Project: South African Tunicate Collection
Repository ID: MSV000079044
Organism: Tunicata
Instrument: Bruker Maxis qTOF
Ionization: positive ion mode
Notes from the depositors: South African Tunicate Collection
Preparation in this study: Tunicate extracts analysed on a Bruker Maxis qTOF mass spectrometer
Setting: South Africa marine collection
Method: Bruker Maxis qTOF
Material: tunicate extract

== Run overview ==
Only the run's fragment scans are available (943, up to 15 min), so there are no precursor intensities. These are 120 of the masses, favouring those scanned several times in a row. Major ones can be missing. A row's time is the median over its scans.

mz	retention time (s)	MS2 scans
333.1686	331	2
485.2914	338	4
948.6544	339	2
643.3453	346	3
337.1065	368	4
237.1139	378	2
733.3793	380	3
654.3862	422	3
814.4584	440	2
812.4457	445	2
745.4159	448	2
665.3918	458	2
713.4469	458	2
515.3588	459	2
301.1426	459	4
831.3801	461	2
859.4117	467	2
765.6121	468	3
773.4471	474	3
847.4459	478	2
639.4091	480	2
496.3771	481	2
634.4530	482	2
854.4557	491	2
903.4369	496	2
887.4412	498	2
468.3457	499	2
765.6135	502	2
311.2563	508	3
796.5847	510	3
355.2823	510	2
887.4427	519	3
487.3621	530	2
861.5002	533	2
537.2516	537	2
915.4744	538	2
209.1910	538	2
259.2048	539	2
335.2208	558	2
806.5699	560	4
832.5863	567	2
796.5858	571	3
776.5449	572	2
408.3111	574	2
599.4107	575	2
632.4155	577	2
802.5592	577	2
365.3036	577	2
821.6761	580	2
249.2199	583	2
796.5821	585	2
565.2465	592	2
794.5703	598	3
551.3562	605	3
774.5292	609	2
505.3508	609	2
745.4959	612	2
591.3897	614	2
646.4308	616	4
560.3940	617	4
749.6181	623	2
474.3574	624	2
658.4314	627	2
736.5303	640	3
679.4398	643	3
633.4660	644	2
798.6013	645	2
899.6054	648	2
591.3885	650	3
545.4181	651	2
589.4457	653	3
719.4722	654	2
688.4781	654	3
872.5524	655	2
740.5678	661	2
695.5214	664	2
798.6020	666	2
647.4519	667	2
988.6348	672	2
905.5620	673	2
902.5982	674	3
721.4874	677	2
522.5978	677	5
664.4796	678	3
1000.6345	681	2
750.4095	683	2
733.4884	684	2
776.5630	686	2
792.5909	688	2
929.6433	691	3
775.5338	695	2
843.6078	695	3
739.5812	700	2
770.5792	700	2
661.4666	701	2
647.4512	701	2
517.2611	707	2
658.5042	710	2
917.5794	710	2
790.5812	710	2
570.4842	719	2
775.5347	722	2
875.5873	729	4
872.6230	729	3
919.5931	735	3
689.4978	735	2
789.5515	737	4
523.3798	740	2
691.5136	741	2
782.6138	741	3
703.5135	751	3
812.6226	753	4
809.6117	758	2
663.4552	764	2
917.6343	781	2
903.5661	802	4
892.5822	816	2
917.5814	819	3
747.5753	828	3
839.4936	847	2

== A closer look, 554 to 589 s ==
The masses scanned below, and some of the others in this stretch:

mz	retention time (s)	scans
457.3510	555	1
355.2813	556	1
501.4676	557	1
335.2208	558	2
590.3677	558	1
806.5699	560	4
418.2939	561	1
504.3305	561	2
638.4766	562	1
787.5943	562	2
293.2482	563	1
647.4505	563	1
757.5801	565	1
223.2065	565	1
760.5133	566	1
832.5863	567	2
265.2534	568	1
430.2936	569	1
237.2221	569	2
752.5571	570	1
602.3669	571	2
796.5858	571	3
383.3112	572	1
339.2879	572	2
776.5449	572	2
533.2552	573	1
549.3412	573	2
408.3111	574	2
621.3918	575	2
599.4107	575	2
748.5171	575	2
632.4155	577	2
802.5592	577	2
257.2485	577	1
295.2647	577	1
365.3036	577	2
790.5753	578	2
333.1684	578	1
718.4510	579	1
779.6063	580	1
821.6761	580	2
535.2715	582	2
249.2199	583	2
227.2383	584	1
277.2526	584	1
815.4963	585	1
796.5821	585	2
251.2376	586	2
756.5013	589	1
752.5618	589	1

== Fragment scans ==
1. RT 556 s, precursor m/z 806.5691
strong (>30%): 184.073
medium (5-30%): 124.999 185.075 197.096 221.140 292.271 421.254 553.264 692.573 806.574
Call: [M+H]+ of PC 38:6, C46H80NO8P (rule-based lipid annotation).
Peak formulas, by exact mass:
806.574 = precursor
692.573 = C42H79NO4P+
184.073 = C5H15NO4P+
124.999 = C2H6O4P+

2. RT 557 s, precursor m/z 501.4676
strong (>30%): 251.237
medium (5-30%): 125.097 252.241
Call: Possibly a dimer of the ion at 251.237. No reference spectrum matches. Formula candidates: C34H61O2+ 0.48.

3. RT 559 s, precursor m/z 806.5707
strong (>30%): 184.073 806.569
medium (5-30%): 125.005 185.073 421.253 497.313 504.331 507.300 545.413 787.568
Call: [M+H]+ of PC 38:6, C46H80NO8P (rule-based lipid annotation).
Peak formulas, by exact mass:
806.569 = precursor
545.413 = C34H58O3P+
184.073 = C5H15NO4P+

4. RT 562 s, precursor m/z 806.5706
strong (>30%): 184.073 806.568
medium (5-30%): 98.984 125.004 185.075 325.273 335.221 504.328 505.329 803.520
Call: Level 3: PC 38:6 | C46H80NO8P | [M+H]+.
Peak formulas, by exact mass:
806.568 = precursor
504.328 = C29H47NO4P+
335.221 = C20H31O4+
325.273 = C20H37O3+
184.073 = C5H15NO4P+
98.984 = H4O4P+

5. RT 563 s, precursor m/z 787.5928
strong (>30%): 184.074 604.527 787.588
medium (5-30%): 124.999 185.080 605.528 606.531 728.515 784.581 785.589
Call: Best ion formula, uncertain: C43H84N2O8P+.
Peak formulas, by exact mass:
787.588 = precursor
184.074 = C5H15NO4P+

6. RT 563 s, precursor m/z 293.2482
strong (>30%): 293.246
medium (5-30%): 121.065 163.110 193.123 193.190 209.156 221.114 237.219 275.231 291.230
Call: Best ion formula, uncertain: C19H33O2+. A better scan would help confirm this.

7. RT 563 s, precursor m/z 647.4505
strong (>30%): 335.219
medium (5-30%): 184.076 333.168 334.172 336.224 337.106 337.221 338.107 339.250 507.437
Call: Best ion formula, uncertain: C36H64NaO8+. A better scan would help confirm this. Confidence 0.89.
Peak formulas, by exact mass:
507.437 = C30H60NaO4+
339.250 = C18H36NaO4+
337.221 = C16H33O7+
335.219 = C18H32NaO4+

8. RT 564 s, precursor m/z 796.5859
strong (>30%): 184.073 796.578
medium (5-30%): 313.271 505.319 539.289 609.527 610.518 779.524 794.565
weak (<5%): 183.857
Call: Ion formula C45H83NO8P+; adduct and structure open. Confidence 0.98.
Peak formulas, by exact mass:
796.578 = precursor
184.073 = C5H15NO4P+

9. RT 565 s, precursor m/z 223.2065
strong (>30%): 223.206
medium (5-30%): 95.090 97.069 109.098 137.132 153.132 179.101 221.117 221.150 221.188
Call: Best ion formula, uncertain: C15H27O+.

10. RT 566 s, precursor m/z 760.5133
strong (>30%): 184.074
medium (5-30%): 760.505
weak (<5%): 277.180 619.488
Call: Lipid PS 34:2 (C40H74NO10P, [M+H]+); chains and positions are not fixed. Confidence 0.91.
Peak formulas, by exact mass:
760.505 = precursor
277.180 = C17H25O3+
184.074 = C5H15NO4P+

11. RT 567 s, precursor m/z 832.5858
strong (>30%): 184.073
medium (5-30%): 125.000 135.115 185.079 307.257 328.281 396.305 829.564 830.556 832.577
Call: Fragments are those of a phosphatidylcholine. Mass fits PC 40:7, C48H82NO8P, as [M+H]+. Only the total of carbons and double bonds is known.
Peak formulas, by exact mass:
184.073 = C5H15NO4P+
125.000 = C2H6O4P+

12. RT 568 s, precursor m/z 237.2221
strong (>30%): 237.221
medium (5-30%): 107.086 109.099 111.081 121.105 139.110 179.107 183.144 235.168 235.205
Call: Best ion formula, uncertain: C16H29O+.

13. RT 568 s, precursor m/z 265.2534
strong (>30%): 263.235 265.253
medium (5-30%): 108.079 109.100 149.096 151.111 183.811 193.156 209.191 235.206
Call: Best ion formula, uncertain: C18H33O+.

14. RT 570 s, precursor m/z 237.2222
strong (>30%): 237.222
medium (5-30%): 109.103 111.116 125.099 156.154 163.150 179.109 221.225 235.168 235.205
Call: Best ion formula, uncertain: C16H29O+. A better scan would help confirm this.

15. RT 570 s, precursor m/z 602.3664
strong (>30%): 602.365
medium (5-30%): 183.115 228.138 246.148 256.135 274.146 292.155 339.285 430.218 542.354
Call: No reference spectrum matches. Formula candidates: C27H57NO11P+ 0.15.

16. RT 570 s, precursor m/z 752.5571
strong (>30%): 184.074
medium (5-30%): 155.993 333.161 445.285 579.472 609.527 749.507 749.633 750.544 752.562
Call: Best ion formula, uncertain: C43H79NO7P+. Confidence 0.74.
Peak formulas, by exact mass:
752.562 = precursor
579.472 = C32H68O6P+
333.161 = C19H26O3P+
184.074 = C5H15NO4P+

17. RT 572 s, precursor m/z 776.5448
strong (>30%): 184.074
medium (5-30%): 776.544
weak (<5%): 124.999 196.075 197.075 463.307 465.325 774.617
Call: C41H79NO10P+; most likely C41H78NO10P as [M+H]+. No structure assigned. Confidence 0.75.
Peak formulas, by exact mass:
776.544 = precursor
184.074 = C5H15NO4P+

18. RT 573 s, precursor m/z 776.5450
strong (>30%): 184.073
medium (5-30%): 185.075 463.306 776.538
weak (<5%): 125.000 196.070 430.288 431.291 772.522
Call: Best ion formula, uncertain: C41H79NO10P+.
Peak formulas, by exact mass:
776.538 = precursor
431.291 = C23H44O5P+
184.073 = C5H15NO4P+
125.000 = C2H6O4P+

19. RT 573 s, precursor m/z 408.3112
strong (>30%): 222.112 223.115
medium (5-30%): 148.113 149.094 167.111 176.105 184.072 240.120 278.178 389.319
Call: C24H42NO4+; most likely C24H41NO4 as [M+H]+. No structure assigned. Confidence 0.81.
Peak formulas, by exact mass:
278.178 = C16H24NO3+
222.112 = C12H16NO3+
148.113 = C10H14N+

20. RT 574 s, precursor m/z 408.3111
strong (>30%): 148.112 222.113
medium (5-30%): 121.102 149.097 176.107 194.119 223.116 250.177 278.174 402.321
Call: C24H42NO4+; most likely C24H41NO4 as [M+H]+. No structure assigned. Confidence 0.81.
Peak formulas, by exact mass:
278.174 = C16H24NO3+
222.113 = C12H16NO3+
194.119 = C11H16NO2+
176.107 = C11H14NO+
149.097 = C10H13O+
148.112 = C10H14N+
121.102 = C9H13+

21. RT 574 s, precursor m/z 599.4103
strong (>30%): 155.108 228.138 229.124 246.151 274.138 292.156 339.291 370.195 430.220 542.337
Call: Best ion formula, uncertain: C40H55O4+. This spectrum alone may not be enough to confirm it. Some main peaks are unassigned, so the spectrum may be mixed.

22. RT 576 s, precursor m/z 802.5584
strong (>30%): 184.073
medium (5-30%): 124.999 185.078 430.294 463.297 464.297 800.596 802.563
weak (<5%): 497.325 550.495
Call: Best ion formula, uncertain: C43H81NO10P+.
Peak formulas, by exact mass:
802.563 = precursor
550.495 = C31H69NO4P+
497.325 = C24H50O8P+
184.073 = C5H15NO4P+
124.999 = C2H6O4P+

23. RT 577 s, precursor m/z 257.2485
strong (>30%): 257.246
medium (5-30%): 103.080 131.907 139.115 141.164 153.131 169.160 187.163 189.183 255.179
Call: Ion formula C16H33O2+; adduct and structure open. A better scan would help confirm this.

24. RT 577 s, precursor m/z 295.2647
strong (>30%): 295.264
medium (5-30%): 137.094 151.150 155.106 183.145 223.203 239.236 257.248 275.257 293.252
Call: Best ion formula, uncertain: C19H35O2+. A better scan would help confirm this.

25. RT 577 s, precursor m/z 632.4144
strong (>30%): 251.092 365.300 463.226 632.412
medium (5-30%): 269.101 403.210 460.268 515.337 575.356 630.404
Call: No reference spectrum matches. No formula scored well.

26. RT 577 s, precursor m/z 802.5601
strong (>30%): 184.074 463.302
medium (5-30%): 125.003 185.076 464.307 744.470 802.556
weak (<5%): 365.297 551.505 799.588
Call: Best ion formula, uncertain: C43H81NO10P+. Confidence 0.81. Class: Glycerophospholipids.
Peak formulas, by exact mass:
802.556 = precursor
551.505 = C35H67O4+
184.074 = C5H15NO4P+

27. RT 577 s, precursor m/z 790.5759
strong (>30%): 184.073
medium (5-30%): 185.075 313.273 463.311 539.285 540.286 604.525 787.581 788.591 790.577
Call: Probably PC O-38:7, C46H80NO7P, as [M+H]+. Confidence 0.74.
Peak formulas, by exact mass:
790.577 = precursor
313.273 = C19H37O3+
184.073 = C5H15NO4P+

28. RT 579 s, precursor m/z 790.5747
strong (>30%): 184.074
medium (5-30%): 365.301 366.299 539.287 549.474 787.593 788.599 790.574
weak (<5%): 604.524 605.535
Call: ether phosphatidylcholine; PC O-38:7; C46H80NO7P; [M+H]+.
Peak formulas, by exact mass:
790.574 = precursor
366.299 = C22H40NO3+
184.074 = C5H15NO4P+

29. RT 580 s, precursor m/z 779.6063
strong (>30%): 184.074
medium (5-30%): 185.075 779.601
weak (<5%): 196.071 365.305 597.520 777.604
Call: C45H84N2O6P+; most likely C45H83N2O6P as [M+H]+. No structure assigned. Confidence 0.83.
Peak formulas, by exact mass:
779.601 = precursor
365.305 = C23H41O3+
184.074 = C5H15NO4P+

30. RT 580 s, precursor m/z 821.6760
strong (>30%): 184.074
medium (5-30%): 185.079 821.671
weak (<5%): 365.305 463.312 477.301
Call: Best ion formula, uncertain: C45H94N2O8P+. Confidence 0.62.
Peak formulas, by exact mass:
821.671 = precursor
365.305 = C23H41O3+
184.074 = C5H15NO4P+

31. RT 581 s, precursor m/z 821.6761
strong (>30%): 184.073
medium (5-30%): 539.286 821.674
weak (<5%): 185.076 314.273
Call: Best ion formula, uncertain: C45H94N2O8P+. Confidence 0.62.
Peak formulas, by exact mass:
821.674 = precursor
184.073 = C5H15NO4P+

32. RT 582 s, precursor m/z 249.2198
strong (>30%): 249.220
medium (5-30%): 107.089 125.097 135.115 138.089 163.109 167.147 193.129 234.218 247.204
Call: Ion formula C15H30NaO+; adduct and structure open. Another ion of the same compound would help confirm this.

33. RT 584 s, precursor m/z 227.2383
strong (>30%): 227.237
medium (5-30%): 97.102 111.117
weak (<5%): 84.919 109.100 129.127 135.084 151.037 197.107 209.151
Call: C15H31O+; most likely C15H30O as [M+H]+. No structure assigned. A better scan would help confirm this. Confidence 0.88.
Peak formulas, by exact mass:
227.237 = precursor
129.127 = C8H17O+ (loss of C7H14)
111.117 = C8H15+
109.100 = C8H13+
97.102 = C7H13+
Candidates for C15H30O [M+H]+, with the chance of each:
2-pentadecanone, CCCCCCCCCCCCCC(C)=O, p=0.05
8-pentadecanone, CCCCCCCC(=O)CCCCCCC, p=0.05
not listed, p=0.90

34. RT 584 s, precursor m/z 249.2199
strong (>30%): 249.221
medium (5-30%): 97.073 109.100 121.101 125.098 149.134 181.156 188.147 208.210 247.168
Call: Comes out with scan 33, and the two masses fit one molecule, C15H30O, as [M+H]+ there and [M+Na]+ here. So this ion is probably C15H30NaO+.

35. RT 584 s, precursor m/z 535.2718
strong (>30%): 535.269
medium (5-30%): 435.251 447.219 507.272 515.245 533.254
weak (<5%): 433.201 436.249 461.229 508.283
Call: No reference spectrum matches. No formula scored well.

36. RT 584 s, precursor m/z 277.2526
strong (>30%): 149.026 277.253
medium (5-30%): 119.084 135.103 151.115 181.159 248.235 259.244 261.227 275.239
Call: C19H33O+; most likely C19H32O as [M+H]+. No structure assigned.

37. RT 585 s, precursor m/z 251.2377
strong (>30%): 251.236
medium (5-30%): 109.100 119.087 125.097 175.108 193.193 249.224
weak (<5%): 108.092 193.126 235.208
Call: Best ion formula, uncertain: C17H31O+.

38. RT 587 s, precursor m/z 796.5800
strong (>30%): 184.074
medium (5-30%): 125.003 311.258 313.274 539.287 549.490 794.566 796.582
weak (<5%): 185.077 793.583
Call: Best ion formula, uncertain: C45H83NO8P+. Confidence 0.74.
Peak formulas, by exact mass:
796.582 = precursor
549.490 = C35H65O4+
313.274 = C19H37O3+
311.258 = C19H35O3+
184.074 = C5H15NO4P+

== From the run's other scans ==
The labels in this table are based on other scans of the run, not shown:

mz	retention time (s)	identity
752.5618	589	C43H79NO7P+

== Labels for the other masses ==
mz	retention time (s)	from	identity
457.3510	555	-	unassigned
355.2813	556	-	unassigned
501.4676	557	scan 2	unassigned
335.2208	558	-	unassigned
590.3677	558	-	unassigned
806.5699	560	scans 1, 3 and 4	PC 38:6, C46H80NO8P [M+H]+
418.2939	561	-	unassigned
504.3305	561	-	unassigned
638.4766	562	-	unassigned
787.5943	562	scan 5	tentatively C43H84N2O8P+
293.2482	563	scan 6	tentatively C19H33O2+
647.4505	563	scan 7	tentatively C36H64NaO8+
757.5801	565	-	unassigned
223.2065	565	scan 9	tentatively C15H27O+
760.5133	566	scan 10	PS 34:2, C40H74NO10P [M+H]+
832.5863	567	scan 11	PC 40:7, C48H82NO8P [M+H]+
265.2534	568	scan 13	tentatively C18H33O+
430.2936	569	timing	probably [M+Na]+ of the molecule that gives 408.3111 (C24H41NO4)
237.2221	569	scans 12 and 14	tentatively C16H29O+
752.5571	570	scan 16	tentatively C43H79NO7P+
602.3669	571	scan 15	unassigned
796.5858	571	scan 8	C45H83NO8P+
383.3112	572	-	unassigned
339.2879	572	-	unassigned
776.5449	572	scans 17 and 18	probably C41H78NO10P [M+H]+
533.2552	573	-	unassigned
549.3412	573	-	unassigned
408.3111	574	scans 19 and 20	probably C24H41NO4 [M+H]+
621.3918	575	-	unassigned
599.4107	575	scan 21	tentatively C40H55O4+ (the spectrum may be mixed)
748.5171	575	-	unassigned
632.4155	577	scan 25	unassigned
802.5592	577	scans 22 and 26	tentatively C43H81NO10P+
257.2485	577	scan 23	probably C16H33O2+
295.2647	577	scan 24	tentatively C19H35O2+
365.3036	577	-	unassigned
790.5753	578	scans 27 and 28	likely PC O-38:7, C46H80NO7P [M+H]+
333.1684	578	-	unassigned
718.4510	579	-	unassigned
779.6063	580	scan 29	probably C45H83N2O6P [M+H]+
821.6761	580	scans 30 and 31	tentatively C45H94N2O8P+
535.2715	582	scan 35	unassigned
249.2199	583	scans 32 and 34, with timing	probably [M+Na]+ of the molecule that gives 227.2383 (C15H30O)
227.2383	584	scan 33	probably C15H30O [M+H]+
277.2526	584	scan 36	probably C19H32O [M+H]+
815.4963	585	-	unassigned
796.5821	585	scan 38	tentatively C45H83NO8P+
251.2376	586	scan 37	tentatively C17H31O+
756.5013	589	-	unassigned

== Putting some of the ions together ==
- At 574 s, 2 masses probably come from one molecule, C24H41NO4: 408.3111 [M+H]+ and 430.2936 [M+Na]+.
- At 584 s, 2 masses probably come from one molecule, C15H30O: 227.2383 [M+H]+ and 249.2199 [M+Na]+.